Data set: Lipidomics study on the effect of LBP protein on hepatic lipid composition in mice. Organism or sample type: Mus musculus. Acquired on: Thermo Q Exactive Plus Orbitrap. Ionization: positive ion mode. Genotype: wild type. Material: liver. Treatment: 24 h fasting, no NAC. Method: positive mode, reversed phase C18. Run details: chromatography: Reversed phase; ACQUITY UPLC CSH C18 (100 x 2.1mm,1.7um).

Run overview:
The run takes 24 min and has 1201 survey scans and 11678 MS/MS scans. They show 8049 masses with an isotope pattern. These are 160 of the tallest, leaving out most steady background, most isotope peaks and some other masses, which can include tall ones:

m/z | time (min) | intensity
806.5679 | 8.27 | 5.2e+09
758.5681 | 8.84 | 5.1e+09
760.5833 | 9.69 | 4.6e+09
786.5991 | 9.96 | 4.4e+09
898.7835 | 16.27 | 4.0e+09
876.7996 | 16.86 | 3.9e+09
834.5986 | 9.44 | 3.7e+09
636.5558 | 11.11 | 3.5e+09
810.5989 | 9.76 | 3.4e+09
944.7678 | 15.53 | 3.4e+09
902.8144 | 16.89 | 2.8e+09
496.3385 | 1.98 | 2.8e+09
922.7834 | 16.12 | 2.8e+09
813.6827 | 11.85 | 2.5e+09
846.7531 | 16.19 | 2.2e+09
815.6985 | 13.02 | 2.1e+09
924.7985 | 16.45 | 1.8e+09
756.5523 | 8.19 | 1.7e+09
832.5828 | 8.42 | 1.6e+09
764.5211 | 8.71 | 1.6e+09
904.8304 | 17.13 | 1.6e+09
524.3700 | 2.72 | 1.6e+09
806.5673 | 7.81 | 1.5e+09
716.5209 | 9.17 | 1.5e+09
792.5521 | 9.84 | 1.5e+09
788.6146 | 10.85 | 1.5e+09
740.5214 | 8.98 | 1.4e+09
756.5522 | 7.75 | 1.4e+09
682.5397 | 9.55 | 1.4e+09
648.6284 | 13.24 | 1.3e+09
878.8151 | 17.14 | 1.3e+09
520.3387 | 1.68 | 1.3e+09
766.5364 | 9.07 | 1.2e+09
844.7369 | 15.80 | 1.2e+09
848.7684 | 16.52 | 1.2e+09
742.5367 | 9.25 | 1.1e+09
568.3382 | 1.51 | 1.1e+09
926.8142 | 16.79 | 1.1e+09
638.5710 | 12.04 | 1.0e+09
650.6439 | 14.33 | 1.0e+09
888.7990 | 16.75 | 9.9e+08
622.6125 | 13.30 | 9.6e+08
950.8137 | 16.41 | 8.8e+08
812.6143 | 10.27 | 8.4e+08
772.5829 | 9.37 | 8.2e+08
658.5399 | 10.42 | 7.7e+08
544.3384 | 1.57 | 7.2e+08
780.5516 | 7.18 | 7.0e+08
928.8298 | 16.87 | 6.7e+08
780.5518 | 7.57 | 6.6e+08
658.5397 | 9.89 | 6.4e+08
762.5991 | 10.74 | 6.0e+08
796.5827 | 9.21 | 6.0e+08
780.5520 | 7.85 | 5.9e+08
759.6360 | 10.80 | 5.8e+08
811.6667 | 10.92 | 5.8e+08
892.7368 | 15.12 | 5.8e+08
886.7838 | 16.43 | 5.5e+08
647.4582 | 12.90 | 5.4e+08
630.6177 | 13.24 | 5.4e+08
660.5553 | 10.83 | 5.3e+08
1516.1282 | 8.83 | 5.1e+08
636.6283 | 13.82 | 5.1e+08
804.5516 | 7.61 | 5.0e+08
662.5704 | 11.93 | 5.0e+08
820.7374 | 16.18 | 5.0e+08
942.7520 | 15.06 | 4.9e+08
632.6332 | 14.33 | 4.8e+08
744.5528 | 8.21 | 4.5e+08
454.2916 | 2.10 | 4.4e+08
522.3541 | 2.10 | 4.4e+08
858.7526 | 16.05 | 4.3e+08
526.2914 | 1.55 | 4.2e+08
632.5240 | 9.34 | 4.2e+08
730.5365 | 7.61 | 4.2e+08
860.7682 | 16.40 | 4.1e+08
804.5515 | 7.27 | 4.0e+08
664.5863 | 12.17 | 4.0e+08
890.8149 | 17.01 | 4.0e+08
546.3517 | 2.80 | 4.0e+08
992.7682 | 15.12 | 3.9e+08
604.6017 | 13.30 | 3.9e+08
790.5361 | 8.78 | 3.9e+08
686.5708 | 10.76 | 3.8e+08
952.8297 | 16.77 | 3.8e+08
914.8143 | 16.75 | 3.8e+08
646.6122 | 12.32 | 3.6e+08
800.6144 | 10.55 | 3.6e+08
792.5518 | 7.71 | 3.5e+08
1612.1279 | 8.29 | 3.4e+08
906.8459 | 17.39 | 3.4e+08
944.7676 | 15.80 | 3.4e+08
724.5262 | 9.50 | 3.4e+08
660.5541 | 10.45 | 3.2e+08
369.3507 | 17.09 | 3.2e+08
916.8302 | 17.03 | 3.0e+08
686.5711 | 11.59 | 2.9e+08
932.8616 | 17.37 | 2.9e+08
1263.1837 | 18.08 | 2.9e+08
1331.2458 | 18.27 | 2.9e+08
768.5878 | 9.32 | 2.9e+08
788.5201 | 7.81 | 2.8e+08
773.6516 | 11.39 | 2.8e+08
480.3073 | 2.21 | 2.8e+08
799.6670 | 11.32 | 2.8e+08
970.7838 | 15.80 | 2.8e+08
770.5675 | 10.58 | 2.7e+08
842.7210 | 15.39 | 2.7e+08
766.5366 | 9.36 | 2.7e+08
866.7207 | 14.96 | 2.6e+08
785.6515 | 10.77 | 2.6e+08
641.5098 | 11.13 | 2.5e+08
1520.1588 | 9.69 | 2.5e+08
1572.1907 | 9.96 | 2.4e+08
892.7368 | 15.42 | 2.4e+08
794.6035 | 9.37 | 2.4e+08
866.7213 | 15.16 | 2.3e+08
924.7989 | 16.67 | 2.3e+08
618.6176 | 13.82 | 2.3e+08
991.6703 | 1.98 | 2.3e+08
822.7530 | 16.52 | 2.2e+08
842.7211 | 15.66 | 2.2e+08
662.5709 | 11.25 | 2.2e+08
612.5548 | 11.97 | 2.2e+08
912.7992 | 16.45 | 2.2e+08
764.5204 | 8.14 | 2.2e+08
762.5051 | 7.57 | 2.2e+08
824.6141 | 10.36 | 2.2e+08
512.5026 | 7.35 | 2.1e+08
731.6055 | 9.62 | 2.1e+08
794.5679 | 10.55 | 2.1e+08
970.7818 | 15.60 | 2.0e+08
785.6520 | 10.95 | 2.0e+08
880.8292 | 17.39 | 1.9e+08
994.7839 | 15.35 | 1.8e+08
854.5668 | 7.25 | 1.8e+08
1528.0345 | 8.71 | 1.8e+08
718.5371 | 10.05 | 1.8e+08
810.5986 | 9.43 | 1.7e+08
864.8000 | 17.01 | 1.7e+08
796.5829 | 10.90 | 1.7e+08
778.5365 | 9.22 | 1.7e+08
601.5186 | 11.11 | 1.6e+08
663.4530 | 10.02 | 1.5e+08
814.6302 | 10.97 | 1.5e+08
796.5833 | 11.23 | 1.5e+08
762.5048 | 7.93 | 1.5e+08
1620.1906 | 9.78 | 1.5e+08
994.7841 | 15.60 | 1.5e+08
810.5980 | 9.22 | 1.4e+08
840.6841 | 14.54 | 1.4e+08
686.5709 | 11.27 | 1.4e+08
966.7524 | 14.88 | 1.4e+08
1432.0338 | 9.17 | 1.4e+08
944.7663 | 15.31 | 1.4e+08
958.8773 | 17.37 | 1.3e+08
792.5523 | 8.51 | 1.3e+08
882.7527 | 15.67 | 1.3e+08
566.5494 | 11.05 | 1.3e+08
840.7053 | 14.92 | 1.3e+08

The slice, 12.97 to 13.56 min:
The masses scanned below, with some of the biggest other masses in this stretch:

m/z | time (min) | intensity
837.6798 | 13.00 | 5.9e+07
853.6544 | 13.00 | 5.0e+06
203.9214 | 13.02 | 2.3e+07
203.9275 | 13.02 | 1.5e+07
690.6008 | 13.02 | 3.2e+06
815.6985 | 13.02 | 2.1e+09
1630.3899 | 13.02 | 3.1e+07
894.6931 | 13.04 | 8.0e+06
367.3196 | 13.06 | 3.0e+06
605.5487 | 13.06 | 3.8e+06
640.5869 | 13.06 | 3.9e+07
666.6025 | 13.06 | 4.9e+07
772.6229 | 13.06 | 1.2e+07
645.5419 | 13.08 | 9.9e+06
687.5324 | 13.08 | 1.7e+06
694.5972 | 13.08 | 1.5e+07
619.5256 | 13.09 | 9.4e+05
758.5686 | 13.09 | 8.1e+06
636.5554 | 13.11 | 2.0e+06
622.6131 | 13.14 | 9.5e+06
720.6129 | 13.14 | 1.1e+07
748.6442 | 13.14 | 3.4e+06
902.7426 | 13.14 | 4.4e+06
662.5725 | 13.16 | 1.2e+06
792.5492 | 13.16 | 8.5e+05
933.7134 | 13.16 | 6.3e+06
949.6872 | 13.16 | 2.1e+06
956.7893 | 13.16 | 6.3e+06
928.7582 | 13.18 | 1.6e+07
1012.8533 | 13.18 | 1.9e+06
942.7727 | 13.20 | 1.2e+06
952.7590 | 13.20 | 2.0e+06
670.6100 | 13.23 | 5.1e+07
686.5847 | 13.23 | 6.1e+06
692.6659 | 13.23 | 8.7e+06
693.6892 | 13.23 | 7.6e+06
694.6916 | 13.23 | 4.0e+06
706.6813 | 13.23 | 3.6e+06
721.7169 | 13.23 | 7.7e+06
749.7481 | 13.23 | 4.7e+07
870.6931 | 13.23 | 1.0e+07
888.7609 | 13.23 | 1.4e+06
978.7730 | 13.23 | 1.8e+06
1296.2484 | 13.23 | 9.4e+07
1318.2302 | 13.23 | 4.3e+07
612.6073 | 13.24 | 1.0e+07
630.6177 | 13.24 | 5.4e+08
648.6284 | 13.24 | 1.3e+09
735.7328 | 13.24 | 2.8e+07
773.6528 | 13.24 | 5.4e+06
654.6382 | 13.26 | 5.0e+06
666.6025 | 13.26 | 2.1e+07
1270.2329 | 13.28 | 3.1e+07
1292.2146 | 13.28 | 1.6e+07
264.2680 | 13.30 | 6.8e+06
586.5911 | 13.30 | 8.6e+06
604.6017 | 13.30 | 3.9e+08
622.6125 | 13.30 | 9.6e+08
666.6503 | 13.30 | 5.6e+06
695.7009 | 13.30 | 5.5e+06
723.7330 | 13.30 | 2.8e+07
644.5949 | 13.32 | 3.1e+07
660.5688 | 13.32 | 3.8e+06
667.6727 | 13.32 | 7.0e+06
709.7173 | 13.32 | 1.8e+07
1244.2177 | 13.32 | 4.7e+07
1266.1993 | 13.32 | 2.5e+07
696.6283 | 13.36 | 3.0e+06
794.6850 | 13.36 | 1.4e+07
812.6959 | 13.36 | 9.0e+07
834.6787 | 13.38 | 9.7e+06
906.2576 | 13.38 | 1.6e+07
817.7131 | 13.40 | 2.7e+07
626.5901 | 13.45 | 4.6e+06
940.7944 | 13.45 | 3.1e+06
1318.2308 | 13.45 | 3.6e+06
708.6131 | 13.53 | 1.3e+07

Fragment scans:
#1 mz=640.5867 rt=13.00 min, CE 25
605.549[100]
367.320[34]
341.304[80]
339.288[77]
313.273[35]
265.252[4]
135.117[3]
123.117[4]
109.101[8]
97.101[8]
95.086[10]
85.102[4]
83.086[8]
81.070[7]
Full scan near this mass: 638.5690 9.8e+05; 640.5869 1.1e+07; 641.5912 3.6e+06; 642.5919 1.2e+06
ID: DG 36:1, C39H74O5, [M+NH4]+; diacylglycerol by its class-specific fragments. Sum composition; the individual chains are not resolved.

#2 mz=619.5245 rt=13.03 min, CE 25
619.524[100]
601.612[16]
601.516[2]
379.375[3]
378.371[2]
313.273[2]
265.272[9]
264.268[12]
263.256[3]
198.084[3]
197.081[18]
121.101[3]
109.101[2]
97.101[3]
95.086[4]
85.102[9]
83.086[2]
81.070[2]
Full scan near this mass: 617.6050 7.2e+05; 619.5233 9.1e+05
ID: Mass differences fit H2O to 601.516. Low-mass fragments fit 121.101 C9H13+, 109.101 C8H13+, 97.101 C7H13+, 95.086 C7H11+, 85.102 C6H13+.

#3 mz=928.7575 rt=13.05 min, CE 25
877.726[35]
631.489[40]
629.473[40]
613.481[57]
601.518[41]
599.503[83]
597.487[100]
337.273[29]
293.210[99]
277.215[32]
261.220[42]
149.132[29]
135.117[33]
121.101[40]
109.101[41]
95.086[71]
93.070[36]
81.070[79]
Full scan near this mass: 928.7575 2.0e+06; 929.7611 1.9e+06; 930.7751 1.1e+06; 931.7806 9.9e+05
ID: C57H102NO8+; most likely C57H98O8 as [M+NH4]+. No structure assigned. Class: Glycerolipids.

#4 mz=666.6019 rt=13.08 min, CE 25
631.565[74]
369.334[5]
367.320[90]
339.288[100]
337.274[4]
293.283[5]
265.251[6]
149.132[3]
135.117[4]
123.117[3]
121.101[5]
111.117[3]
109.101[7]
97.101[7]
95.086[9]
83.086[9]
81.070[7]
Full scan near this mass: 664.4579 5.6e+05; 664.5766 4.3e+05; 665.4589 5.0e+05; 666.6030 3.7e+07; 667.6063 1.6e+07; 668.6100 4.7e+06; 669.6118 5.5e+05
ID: Lipid: DG 18:1_20:1 (C41H76O5, [M+NH4]+). Chain lengths come from the fragments; sn-positions and double-bond positions are open.

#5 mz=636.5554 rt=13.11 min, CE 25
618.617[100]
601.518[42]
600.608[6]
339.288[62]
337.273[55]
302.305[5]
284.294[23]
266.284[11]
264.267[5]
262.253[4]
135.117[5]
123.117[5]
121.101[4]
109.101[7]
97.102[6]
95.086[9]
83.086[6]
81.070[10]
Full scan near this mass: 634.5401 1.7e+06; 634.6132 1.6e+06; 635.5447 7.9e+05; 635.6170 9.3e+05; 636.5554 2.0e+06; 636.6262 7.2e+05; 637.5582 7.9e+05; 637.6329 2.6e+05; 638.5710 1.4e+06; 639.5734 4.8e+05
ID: The ion is C39H74NO5+. Class: Glycerolipids.

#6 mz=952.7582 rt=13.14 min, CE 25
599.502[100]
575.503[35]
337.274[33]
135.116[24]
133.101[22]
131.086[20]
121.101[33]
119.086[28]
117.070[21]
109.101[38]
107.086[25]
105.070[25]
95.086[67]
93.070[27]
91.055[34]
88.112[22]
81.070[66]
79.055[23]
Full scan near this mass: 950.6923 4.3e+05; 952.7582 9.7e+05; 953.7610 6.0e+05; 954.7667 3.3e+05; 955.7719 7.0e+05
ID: Low-mass fragments fit 121.101 C9H13+, 109.101 C8H13+, 95.086 C7H11+, 91.055 C7H7+, 81.070 C6H9+.

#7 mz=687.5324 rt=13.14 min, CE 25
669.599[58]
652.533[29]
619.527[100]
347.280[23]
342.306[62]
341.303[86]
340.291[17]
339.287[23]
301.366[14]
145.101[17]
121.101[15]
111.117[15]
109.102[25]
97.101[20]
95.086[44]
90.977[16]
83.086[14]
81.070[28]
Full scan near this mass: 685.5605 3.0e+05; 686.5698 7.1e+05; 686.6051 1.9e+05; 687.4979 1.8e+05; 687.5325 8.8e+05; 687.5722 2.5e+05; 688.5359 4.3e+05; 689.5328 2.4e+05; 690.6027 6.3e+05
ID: Appears at about the same time as scan 4, and together they fit one molecule, C41H76O5, as [M+NH4]+ there and [M+K]+ here. Without that clue: Low-mass fragments fit 145.101 C11H13+, 109.102 C8H13+, 97.101 C7H13+, 95.086 C7H11+, 81.070 C6H9+.

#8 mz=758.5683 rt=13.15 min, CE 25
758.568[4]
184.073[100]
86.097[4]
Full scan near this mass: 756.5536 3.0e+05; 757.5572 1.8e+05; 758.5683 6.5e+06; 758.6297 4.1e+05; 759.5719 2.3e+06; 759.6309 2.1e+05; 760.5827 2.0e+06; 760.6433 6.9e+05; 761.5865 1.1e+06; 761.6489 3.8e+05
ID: [M+H]+ of PC 34:2, C42H80NO8P.

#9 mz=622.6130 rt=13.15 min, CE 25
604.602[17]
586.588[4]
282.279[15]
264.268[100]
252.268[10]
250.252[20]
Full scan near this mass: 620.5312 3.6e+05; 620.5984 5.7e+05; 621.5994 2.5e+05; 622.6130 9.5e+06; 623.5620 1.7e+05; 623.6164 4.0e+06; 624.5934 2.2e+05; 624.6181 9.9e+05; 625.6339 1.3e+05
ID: The fragments point to ceramide: Cer 18:1;O2/22:0, C40H79NO3, [M+H]+. Double-bond positions are not determined.

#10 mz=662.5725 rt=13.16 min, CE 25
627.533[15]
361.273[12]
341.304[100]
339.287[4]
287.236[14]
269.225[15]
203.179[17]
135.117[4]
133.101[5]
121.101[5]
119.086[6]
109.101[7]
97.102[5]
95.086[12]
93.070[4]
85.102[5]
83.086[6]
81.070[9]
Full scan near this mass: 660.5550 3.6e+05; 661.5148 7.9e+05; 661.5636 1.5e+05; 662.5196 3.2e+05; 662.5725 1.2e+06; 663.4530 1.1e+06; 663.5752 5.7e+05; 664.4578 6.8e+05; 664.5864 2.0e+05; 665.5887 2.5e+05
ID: [M+NH4]+ of DG 18:0_20:4, C41H72O5 (rule-based lipid annotation).

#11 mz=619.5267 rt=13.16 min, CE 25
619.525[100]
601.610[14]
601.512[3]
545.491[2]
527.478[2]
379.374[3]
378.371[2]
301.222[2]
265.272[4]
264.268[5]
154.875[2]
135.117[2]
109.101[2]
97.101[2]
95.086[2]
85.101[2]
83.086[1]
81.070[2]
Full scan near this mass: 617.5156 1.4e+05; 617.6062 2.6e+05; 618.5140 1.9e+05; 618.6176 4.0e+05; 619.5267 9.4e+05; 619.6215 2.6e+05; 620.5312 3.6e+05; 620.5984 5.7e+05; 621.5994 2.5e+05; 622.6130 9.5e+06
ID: Best ion formula, uncertain: C37H72NaO5+.

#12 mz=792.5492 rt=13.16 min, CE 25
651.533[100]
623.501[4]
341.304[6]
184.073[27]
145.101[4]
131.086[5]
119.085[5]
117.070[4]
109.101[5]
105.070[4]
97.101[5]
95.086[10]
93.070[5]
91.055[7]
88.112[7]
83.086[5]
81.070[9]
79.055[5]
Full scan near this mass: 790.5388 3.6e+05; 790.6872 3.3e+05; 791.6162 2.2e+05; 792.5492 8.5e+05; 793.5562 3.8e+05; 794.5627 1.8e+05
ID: Mass differences fit C2H8NO4P to 651.533. The ion is C45H79NO8P+.

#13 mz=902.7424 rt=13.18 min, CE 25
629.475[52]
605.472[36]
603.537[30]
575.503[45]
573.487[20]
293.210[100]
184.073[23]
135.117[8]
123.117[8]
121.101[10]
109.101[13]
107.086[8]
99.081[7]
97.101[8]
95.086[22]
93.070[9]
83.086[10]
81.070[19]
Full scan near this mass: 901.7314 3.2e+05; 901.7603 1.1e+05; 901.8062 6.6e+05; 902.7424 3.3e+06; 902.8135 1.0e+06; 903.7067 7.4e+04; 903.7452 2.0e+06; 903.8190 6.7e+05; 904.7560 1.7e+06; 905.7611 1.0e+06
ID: Best ion formula, uncertain: C55H100NO8+.

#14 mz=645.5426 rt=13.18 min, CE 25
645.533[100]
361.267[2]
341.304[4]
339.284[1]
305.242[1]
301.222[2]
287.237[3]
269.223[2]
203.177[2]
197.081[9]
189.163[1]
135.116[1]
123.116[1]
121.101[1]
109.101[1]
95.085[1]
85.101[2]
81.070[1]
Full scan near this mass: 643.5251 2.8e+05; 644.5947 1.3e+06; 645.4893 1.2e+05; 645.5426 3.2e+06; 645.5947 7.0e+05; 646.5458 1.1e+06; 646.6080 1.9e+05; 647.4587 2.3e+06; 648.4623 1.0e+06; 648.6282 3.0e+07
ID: Comes out with scan 1, and together they fit one molecule, C39H74O5, as [M+NH4]+ there and [M+Na]+ here. Going by this scan only: Low-mass fragments fit 109.101 C8H13+, 95.085 C7H11+, 85.101 C6H13+, 81.070 C6H9+.

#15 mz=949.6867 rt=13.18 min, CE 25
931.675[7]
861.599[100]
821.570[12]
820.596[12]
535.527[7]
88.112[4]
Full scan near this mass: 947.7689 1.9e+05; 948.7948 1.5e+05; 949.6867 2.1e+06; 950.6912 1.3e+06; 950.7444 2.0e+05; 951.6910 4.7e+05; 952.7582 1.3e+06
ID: Comes out with scan 3, and together they fit one molecule, C57H98O8, as [M+NH4]+ there and [M+K]+ here. The ion is then C57H98KO8+.

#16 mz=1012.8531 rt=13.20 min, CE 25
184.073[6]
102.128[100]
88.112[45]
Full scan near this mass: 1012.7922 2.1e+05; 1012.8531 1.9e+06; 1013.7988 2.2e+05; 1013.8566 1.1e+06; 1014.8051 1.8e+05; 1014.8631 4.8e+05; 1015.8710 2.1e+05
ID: Low-mass fragments fit 102.128 C6H16N+, 88.112 C5H14N+.

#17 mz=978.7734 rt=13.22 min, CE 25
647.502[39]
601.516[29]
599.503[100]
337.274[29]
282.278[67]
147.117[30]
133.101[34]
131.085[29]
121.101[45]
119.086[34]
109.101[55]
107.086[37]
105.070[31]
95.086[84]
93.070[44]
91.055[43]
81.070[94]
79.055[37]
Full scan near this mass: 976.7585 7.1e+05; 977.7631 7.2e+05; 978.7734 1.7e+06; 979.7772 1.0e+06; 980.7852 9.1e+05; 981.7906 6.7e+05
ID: Best ion formula, uncertain: C54H106NO13+. What was isolated is the M+2 isotope of that ion.

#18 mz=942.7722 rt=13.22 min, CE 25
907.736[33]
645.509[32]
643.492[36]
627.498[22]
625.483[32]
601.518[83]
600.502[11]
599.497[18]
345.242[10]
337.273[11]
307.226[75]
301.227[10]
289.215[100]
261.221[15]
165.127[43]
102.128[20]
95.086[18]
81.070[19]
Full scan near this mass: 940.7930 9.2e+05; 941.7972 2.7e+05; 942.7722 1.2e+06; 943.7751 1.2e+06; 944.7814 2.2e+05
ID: Mass differences fit H2O + NH3 to 907.736. Low-mass fragments fit 102.128 C6H16N+, 95.086 C7H11+, 81.070 C6H9+.

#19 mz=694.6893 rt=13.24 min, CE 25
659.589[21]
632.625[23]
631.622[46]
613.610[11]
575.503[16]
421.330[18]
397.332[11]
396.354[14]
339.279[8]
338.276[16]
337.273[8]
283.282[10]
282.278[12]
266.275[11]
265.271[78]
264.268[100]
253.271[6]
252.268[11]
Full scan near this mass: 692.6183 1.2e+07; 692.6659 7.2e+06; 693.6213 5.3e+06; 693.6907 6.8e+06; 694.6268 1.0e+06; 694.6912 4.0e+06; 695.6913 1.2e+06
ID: No annotation.

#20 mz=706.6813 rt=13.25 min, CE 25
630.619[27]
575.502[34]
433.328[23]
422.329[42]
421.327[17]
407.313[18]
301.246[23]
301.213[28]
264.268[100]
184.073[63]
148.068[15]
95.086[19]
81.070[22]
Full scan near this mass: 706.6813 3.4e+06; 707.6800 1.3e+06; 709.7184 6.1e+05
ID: Low-mass fragments fit 95.086 C7H11+, 81.070 C6H9+.

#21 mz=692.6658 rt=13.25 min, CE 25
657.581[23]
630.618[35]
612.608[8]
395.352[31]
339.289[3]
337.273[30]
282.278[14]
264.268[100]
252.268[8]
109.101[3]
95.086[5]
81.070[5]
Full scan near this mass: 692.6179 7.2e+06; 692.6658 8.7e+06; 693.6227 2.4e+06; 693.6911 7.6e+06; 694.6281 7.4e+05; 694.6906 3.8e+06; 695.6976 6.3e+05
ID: Tentative formulas, best first: C43H86N3O3+ 0.11.

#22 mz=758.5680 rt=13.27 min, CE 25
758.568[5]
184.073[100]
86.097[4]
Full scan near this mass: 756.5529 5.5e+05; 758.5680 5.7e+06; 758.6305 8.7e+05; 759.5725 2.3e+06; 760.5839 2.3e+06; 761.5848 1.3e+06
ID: Fragments are those of a phosphatidylcholine. Mass fits PC 34:2, C42H80NO8P, as [M+H]+. Only the total of carbons and double bonds is known.

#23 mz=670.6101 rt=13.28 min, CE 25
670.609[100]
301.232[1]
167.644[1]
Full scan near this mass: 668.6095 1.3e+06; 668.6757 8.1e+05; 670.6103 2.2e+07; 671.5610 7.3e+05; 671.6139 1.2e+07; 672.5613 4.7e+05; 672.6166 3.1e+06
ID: The ion is C42H81NNaO3+. Another ion of the same compound would help confirm this.

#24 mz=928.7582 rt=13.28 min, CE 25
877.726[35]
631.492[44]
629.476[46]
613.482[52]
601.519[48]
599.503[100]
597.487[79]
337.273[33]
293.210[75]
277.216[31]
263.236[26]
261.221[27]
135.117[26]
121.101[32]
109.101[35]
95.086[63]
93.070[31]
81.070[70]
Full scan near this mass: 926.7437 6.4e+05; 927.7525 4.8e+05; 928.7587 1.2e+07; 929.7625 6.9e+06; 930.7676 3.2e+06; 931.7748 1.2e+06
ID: C57H102NO8+; most likely C57H98O8 as [M+NH4]+. No structure assigned. Class: Glycerolipids.

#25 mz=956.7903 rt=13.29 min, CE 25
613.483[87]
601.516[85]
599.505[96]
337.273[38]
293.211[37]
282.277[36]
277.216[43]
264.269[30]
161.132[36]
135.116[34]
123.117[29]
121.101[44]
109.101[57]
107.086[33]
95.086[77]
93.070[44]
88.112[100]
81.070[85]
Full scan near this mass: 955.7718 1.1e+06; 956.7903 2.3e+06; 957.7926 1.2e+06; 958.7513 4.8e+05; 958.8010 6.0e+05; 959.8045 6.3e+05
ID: Best ion formula, uncertain: C59H106NO8+.

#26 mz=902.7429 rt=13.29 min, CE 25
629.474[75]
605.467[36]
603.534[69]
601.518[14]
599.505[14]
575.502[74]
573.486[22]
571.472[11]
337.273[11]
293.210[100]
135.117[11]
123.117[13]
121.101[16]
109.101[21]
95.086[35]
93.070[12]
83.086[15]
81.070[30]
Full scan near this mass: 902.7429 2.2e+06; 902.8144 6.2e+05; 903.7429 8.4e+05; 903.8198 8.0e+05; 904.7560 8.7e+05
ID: The ion is C55H100NO8+. Class: Glycerolipids.

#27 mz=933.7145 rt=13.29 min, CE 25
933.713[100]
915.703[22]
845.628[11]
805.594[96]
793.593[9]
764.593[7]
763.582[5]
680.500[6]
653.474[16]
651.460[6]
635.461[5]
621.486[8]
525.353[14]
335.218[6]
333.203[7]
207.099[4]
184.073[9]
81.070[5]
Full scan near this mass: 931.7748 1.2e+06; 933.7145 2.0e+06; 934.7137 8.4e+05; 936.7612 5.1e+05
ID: This mass peaks at the same time as that of scan 3, and together they fit one molecule, C57H98O8, as [M+NH4]+ there and [M+Na]+ here. So this ion is probably C57H98NaO8+.

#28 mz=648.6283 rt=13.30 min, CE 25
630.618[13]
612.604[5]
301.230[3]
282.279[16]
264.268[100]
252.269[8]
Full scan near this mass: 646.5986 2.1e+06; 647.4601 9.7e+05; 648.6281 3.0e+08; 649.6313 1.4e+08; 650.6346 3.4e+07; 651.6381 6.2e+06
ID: Appears at about the same time as scan 23, and together they fit one molecule, C42H81NO3, as [M+Na]+ there and [M+H]+ here. Cer 18:1;O2/24:1, C42H81NO3, [M+H]+; ceramide by its class-specific fragments. Double-bond positions are not determined.

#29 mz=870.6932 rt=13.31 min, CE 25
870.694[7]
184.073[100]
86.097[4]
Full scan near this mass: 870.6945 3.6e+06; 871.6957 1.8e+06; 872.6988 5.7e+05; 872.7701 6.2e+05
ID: C50H97NO8P+; most likely C50H96NO8P as [M+H]+. No structure assigned. Class: Glycerophospholipids.

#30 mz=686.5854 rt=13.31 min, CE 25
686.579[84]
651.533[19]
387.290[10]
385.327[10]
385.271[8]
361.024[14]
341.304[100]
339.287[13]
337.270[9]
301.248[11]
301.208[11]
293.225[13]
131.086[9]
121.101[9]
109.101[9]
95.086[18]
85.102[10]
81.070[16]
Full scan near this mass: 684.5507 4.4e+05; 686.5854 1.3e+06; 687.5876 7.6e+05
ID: Appears at about the same time as scan 28, and together they fit one molecule, C42H81NO3, as [M+H]+ there and [M+K]+ here. Going by this scan only: Low-mass fragments fit 131.086 C10H11+, 121.101 C9H13+, 95.086 C7H11+, 85.102 C6H13+, 81.070 C6H9+.

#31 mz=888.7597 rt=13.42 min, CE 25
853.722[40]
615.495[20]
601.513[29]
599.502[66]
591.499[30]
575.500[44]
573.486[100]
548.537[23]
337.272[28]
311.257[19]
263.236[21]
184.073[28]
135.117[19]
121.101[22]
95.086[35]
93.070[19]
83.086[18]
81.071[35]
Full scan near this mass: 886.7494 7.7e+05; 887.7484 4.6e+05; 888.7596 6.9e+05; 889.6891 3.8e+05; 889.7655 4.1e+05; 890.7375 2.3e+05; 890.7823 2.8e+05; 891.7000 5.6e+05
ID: Low-mass fragments fit 135.117 C10H15+, 121.101 C9H13+, 95.086 C7H11+, 93.070 C7H9+, 81.071 C6H9+.

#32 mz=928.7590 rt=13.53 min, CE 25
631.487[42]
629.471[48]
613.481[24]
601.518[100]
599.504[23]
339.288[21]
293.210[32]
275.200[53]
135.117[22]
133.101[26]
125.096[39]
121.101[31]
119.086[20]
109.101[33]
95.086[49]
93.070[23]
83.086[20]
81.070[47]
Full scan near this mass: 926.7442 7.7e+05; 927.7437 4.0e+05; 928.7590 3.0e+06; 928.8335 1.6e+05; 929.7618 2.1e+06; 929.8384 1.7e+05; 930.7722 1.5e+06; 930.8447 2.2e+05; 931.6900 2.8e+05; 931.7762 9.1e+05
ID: Best ion formula, uncertain: C57H102NO8+.

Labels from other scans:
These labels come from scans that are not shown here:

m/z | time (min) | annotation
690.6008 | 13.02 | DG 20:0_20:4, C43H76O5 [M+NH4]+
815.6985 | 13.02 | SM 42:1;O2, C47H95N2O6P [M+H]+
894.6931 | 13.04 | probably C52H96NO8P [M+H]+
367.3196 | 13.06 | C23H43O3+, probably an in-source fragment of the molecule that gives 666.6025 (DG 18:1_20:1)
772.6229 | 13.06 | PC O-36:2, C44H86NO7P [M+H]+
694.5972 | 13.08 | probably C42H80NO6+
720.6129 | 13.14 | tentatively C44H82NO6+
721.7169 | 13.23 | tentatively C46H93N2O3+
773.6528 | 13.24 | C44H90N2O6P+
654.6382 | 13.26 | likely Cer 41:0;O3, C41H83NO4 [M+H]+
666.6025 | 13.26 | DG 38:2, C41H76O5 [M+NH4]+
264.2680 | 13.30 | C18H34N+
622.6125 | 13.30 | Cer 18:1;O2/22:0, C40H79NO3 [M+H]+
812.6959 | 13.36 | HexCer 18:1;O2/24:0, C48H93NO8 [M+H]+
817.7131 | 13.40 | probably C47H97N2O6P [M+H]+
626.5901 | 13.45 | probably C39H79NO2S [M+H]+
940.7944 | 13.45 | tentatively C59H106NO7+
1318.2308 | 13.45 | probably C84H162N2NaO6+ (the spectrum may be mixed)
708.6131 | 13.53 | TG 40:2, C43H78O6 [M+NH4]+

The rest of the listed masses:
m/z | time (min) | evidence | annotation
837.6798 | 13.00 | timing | probably [M+Na]+ of the molecule that gives 815.6985 (SM 42:1;O2)
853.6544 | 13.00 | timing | probably [M+K]+ of the molecule that gives 815.6985 (SM 42:1;O2)
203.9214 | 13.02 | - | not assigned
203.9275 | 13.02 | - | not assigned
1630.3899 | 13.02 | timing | probably [2M+H]+ of the molecule that gives 815.6985 (SM 42:1;O2)
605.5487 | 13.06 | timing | probably [M+H-H2O]+ of the molecule that gives 640.5869 (DG 36:1)
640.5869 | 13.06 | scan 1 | DG 36:1, C39H74O5 [M+NH4]+
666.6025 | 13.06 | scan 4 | DG 18:1_20:1, C41H76O5 [M+NH4]+
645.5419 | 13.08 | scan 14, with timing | probably [M+Na]+ of the molecule that gives 640.5869 (DG 36:1)
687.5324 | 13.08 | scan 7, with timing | probably [M+K]+ of the molecule that gives 666.6025 (DG 18:1_20:1)
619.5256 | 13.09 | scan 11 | tentatively C37H72NaO5+
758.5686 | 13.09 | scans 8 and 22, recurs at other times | PC 34:2, C42H80NO8P [M+H]+ (perhaps background, or a peak's tail)
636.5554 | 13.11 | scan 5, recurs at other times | C39H74NO5+ (perhaps background, or a peak's tail)
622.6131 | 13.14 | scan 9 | Cer 18:1;O2/22:0, C40H79NO3 [M+H]+
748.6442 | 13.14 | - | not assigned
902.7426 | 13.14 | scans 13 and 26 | tentatively C55H100NO8+
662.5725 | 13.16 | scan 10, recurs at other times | DG 18:0_20:4, C41H72O5 [M+NH4]+ (perhaps background, or a peak's tail)
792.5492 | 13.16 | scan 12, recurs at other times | probably C45H79NO8P+ (perhaps background, or a peak's tail)
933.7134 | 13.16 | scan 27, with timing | probably [M+Na]+ of the molecule that gives 928.7582 (C57H98O8)
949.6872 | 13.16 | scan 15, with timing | probably [M+K]+ of the molecule that gives 928.7582 (C57H98O8)
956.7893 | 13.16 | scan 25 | tentatively C59H106NO8+
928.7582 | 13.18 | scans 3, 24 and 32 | probably C57H98O8 [M+NH4]+
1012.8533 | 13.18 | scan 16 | not assigned
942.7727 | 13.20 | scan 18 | not assigned
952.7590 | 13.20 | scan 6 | not assigned
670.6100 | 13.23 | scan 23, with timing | probably [M+Na]+ of the molecule that gives 648.6284 (Cer 18:1;O2/24:1)
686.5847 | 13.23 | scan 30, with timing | probably [M+K]+ of the molecule that gives 648.6284 (Cer 18:1;O2/24:1)
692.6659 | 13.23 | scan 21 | not assigned
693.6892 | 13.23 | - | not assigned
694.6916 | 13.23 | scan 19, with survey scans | probably an isotope peak of 693.6892
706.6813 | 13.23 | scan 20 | not assigned
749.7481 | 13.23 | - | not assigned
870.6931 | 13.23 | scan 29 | probably C50H96NO8P [M+H]+
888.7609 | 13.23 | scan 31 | not assigned
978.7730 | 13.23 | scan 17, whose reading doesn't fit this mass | not assigned
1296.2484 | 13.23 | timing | probably [2M+H]+ of the molecule that gives 648.6284 (Cer 18:1;O2/24:1)
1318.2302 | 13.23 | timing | probably [2M+Na]+ of the molecule that gives 648.6284 (Cer 18:1;O2/24:1)
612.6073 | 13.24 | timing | probably [M+H-2H2O]+ of the molecule that gives 648.6284 (Cer 18:1;O2/24:1)
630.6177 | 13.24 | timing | probably [M+H-H2O]+ of the molecule that gives 648.6284 (Cer 18:1;O2/24:1)
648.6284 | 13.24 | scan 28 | Cer 18:1;O2/24:1, C42H81NO3 [M+H]+
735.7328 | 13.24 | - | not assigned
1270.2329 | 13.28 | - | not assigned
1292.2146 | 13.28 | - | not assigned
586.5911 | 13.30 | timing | probably [M+H-2H2O]+ of the molecule that gives 622.6125 (Cer 18:1;O2/22:0)
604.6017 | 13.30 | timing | probably [M+H-H2O]+ of the molecule that gives 622.6125 (Cer 18:1;O2/22:0)
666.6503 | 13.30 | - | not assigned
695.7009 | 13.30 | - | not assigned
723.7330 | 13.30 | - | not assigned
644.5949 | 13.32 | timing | probably [M+Na]+ of the molecule that gives 622.6125 (Cer 18:1;O2/22:0)
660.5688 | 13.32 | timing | probably [M+K]+ of the molecule that gives 622.6125 (Cer 18:1;O2/22:0)
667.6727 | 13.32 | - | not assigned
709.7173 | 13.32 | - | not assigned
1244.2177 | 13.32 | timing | probably [2M+H]+ of the molecule that gives 622.6125 (Cer 18:1;O2/22:0)
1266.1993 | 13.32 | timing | probably [2M+Na]+ of the molecule that gives 622.6125 (Cer 18:1;O2/22:0)
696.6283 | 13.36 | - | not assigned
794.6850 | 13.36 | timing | probably [M+H-H2O]+ of the molecule that gives 812.6959 (HexCer 18:1;O2/24:0)
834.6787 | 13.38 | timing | probably [M+Na]+ of the molecule that gives 812.6959 (HexCer 18:1;O2/24:0)
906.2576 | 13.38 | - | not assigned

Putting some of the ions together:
- At 13.02 min, 4 masses probably come from one molecule, SM 42:1;O2 (C47H95N2O6P): 815.6985 [M+H]+, 837.6798 [M+Na]+, 853.6544 [M+K]+ and 1630.3899 [2M+H]+.
- At 13.06 min, 3 masses probably come from one molecule, DG 18:1_20:1 (C41H76O5): 666.6025 [M+NH4]+, 687.5324 [M+K]+ and 367.3196 fragment.
- At 13.06 min, 3 masses probably come from one molecule, DG 36:1 (C39H74O5): 640.5869 [M+NH4]+, 645.5419 [M+Na]+ and 605.5487 [M+H-H2O]+.
- At 13.18 min, 3 masses probably come from one molecule, C57H98O8: 928.7582 [M+NH4]+, 933.7134 [M+Na]+ and 949.6872 [M+K]+.
- At 13.24 min, 7 masses probably come from one molecule, Cer 18:1;O2/24:1 (C42H81NO3): 648.6284 [M+H]+, 670.6100 [M+Na]+, 686.5847 [M+K]+, 630.6177 [M+H-H2O]+, 612.6073 [M+H-2H2O]+, 1296.2484 [2M+H]+ and 1318.2302 [2M+Na]+.
- At 13.30 min, 7 masses probably come from one molecule, Cer 18:1;O2/22:0 (C40H79NO3): 622.6125 [M+H]+, 644.5949 [M+Na]+, 660.5688 [M+K]+, 604.6017 [M+H-H2O]+, 586.5911 [M+H-2H2O]+, 1244.2177 [2M+H]+ and 1266.1993 [2M+Na]+.
- At 13.36 min, 3 masses probably come from one molecule, HexCer 18:1;O2/24:0 (C48H93NO8): 812.6959 [M+H]+, 834.6787 [M+Na]+ and 794.6850 [M+H-H2O]+.